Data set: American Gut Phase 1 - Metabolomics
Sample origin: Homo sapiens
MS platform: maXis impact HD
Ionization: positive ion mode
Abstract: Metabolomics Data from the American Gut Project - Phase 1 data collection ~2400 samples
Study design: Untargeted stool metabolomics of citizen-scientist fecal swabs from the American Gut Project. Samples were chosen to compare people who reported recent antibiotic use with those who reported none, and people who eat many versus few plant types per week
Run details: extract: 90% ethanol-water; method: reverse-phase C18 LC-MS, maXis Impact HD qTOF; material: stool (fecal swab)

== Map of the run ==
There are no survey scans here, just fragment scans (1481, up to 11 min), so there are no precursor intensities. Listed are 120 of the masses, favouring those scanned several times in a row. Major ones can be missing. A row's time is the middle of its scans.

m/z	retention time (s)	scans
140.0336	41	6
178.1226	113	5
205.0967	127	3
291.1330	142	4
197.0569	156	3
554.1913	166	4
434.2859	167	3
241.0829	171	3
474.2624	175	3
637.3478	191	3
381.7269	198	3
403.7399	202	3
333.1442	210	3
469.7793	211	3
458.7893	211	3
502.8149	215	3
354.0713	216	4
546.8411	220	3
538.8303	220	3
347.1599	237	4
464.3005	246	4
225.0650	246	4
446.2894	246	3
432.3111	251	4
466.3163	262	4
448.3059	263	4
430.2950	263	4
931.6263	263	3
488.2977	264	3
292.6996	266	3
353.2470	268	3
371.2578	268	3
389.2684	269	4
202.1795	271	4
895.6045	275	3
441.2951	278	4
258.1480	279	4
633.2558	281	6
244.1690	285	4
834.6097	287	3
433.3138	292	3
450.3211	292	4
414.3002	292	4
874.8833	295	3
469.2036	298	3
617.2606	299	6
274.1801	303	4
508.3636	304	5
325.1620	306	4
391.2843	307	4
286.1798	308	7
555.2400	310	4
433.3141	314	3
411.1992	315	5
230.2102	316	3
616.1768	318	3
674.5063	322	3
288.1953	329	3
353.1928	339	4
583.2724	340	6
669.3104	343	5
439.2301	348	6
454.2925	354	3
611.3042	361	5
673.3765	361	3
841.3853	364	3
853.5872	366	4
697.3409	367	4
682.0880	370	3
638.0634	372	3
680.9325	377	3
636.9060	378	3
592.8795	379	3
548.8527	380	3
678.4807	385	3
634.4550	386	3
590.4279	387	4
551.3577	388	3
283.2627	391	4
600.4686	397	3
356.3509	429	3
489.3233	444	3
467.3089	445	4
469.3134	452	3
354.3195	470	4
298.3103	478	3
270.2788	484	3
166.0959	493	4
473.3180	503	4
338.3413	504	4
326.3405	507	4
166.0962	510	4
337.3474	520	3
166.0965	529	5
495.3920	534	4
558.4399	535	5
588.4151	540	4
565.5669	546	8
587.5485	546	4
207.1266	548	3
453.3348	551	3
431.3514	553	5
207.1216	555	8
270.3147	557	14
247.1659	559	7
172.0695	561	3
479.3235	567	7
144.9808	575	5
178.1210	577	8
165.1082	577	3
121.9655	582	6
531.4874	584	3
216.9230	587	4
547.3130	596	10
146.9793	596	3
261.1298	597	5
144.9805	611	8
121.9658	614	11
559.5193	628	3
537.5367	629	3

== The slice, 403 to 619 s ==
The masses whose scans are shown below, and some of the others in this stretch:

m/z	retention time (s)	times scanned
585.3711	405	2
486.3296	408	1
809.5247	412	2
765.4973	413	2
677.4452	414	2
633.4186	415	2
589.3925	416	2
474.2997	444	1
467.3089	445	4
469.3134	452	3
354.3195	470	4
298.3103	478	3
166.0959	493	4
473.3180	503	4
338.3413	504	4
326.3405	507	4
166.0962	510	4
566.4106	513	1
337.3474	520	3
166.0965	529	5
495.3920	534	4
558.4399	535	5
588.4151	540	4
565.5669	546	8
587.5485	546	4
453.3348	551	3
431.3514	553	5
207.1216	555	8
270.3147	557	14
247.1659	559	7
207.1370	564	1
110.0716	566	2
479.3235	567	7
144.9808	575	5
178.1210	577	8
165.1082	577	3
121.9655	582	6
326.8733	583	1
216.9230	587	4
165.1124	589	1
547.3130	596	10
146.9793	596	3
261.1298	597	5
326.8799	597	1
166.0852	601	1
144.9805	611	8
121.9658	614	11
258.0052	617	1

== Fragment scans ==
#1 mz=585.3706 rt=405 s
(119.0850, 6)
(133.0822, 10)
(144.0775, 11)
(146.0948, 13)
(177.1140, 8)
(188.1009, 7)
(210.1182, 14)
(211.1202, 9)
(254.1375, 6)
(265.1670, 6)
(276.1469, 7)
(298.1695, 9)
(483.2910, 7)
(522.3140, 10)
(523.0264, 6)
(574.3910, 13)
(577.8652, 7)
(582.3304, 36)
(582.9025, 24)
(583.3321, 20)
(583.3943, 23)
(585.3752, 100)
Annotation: Low-mass fragments fit 119.0850 C9H11+. Formula: undetermined. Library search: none.

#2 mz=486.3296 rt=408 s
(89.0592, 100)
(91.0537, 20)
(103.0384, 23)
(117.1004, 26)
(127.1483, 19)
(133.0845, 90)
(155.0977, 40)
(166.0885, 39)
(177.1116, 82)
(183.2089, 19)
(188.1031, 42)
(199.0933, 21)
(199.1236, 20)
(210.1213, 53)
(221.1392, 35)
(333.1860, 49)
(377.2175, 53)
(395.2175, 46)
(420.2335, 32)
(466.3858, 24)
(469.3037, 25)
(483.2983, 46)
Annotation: Neutral losses: NH3 to 469.3037. Low-mass fragments fit 127.1483 C9H19+, 103.0384 C4H7O3+, 91.0537 C7H7+, 89.0592 C4H9O2+. Formula: undetermined. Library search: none.

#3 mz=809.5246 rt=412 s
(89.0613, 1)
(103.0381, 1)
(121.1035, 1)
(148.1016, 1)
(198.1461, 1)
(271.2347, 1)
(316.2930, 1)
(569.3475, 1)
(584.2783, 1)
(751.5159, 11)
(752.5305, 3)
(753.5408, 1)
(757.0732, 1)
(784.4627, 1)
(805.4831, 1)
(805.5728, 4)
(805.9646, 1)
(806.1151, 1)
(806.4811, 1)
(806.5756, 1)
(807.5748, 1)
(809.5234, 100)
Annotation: [M+Na]+ of C39H78O15; a weak lead is CCCCCCCCCCCCCOCCOCCOCCOCCOCCOCCOCCOCCOCCOCCOCCOCCOCC(=O)O or something close to it. A better scan would help confirm this. (p = 0.62).
Peak assignments: 809.5234: C39H78NaO15+ precursor; 103.0381: C4H7O3+

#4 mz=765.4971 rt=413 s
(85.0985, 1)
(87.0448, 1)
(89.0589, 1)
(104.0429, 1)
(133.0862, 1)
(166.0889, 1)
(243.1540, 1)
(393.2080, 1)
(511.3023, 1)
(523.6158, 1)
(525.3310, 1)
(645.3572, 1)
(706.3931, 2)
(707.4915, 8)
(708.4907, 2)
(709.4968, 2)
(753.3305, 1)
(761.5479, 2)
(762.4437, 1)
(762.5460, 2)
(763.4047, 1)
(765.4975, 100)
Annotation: Composition C37H74NaO14+; not identified further. Another ion of the same compound would help confirm this.

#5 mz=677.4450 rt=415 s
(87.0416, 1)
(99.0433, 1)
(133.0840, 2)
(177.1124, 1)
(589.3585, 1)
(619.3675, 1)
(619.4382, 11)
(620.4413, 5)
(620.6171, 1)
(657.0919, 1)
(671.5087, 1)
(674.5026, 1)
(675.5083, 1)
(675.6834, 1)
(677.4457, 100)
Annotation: [M+Na]+ of C33H66O12; a weak lead is CCCCCCCCCCCCCOCCOCCOCCOCCOCCOCCOCCOCCOCCOCC(=O)O or something close to it. Another ion of the same compound would help confirm this. (p = 0.55).
Peak assignments: 677.4457: C33H66NaO12+ precursor; 619.3675: C29H56NaO12+ (loss of C4H10); 99.0433: C5H7O2+

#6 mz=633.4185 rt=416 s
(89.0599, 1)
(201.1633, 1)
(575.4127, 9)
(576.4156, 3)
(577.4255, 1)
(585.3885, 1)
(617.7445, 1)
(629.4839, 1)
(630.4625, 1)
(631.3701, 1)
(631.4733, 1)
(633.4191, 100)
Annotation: Likely CCCCCCCCCCCCCOCCOCCOCCOCCOCCOCCOCCOCCOCC(=O)O or a close isomer (C31H62O11, [M+Na]+). (p = 0.77).
Peak assignments: 633.4191: C31H62NaO11+ precursor; 201.1633: C15H21+; 89.0599: C4H9O2+

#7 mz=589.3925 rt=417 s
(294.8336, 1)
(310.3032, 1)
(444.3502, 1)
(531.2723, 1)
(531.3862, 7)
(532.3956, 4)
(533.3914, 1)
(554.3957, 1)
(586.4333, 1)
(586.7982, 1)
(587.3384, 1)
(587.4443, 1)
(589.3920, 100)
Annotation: Likely CCCCCCCCCCCCCOCCOCCOCCOCCOCCOCCOCCOCC(=O)O or a close isomer (C29H58O10, [M+Na]+). A better scan would help confirm this. (p = 0.74)

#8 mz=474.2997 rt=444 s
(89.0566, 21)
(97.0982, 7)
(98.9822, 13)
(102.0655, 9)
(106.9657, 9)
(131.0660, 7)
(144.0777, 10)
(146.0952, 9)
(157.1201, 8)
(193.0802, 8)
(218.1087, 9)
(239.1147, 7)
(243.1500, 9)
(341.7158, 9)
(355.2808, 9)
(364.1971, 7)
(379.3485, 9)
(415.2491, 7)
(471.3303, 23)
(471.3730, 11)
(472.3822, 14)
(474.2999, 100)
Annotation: Low-mass fragments fit 146.0952 C10H12N+, 102.0655 C3H8N3O+. Formula: undetermined. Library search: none.

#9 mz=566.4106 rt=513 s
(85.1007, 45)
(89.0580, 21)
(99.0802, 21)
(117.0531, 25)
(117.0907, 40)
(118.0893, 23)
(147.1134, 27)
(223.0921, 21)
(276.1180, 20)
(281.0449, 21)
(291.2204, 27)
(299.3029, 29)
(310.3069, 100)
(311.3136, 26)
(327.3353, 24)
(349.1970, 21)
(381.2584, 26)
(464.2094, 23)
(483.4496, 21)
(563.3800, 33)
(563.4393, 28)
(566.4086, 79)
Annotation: Low-mass fragments fit 117.0907 C6H13O2+, 99.0802 C6H11O+, 85.1007 C6H13+. Formula: undetermined. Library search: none.

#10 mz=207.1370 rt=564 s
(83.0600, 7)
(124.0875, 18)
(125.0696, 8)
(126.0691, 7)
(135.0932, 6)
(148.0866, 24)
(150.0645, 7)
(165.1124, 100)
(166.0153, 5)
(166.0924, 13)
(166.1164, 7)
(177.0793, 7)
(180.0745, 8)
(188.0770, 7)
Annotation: Ion formula probably C13H19O2+. May be an in-source fragment. Some main peaks are unassigned, so the spectrum may be mixed.

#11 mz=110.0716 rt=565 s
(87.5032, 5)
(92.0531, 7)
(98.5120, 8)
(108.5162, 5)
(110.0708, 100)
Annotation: Ion formula probably C5H8N3+. A better scan would help confirm this.

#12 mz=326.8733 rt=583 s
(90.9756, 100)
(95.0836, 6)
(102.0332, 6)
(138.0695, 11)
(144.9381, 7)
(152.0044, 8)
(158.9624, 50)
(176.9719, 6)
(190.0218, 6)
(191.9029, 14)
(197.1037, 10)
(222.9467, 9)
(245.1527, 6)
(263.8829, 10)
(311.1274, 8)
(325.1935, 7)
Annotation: Likely inorganic or metal-containing ion. A better scan would help confirm this. (p = 0.78)

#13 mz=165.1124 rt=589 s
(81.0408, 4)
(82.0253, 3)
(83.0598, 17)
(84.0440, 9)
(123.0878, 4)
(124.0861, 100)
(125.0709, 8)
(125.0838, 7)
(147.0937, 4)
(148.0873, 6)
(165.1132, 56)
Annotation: Composition C8H13N4+; not identified further. (p = 1.00).
Peak assignments: 165.1132: C8H13N4+ precursor; 148.0873: C8H10N3+ (loss of NH3); 124.0861: C6H10N3+ (loss of C2H3N); 83.0598: C4H7N2+ (loss of C4H6N2)

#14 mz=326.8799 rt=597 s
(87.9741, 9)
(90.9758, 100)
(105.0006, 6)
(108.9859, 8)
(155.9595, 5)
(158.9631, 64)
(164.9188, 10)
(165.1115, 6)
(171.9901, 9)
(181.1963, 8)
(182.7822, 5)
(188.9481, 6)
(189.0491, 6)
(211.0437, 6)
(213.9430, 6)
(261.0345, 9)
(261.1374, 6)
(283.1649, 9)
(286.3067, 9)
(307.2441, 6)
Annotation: Likely inorganic or metal-containing ion. A better scan would help confirm this. (p = 0.78)

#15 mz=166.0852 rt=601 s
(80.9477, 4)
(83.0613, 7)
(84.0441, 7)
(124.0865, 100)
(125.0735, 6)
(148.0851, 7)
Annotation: Ion formula probably C9H12NO2+. A better scan would help confirm this.

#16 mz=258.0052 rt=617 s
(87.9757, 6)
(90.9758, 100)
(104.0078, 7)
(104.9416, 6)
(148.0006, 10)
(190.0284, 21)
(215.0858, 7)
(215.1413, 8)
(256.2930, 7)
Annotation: Likely inorganic or metal-containing ion. A better scan would help confirm this. (p = 0.67)

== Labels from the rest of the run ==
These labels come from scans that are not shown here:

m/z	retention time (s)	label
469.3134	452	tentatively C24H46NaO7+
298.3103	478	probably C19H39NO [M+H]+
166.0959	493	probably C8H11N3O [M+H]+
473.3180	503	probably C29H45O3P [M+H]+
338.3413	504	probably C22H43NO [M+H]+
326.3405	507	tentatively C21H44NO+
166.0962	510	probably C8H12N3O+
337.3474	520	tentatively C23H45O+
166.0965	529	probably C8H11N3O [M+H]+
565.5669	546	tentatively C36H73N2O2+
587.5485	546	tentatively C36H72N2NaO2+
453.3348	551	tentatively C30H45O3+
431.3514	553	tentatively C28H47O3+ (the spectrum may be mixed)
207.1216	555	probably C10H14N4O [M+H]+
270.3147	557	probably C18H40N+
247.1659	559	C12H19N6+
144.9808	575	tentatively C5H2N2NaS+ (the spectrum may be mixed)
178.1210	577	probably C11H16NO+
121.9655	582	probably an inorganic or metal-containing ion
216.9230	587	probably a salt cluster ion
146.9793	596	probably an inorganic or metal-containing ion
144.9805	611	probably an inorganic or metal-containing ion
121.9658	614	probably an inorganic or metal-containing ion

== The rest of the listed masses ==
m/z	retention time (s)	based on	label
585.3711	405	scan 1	not assigned
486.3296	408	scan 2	not assigned
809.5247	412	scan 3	tentatively CCCCCCCCCCCCCOCCOCCOCCOCCOCCOCCOCCOCCOCCOCCOCCOCCOCC(=O)O or an isomer, C39H78O15 [M+Na]+, usually a lab contaminant
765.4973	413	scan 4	probably C37H74NaO14+, in a PEG-type series, so probably a contaminant
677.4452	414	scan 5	tentatively CCCCCCCCCCCCCOCCOCCOCCOCCOCCOCCOCCOCCOCCOCC(=O)O or an isomer, C33H66O12 [M+Na]+, usually a lab contaminant
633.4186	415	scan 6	likely CCCCCCCCCCCCCOCCOCCOCCOCCOCCOCCOCCOCCOCC(=O)O or an isomer, C31H62O11 [M+Na]+, usually a lab contaminant
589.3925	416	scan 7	likely CCCCCCCCCCCCCOCCOCCOCCOCCOCCOCCOCCOCC(=O)O or an isomer, C29H58O10 [M+Na]+, usually a lab contaminant
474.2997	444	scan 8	not assigned
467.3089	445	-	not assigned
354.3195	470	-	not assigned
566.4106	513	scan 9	not assigned
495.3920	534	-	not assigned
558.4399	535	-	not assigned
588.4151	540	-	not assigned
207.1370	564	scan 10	tentatively C13H19O2+ (the spectrum may be mixed)
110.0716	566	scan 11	tentatively C5H8N3+
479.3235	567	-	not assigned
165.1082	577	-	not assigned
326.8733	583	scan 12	probably an inorganic or metal-containing ion
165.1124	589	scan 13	C8H13N4+
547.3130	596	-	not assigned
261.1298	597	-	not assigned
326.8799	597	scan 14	probably an inorganic or metal-containing ion
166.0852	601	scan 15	tentatively C9H12NO2+
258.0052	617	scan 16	probably an inorganic or metal-containing ion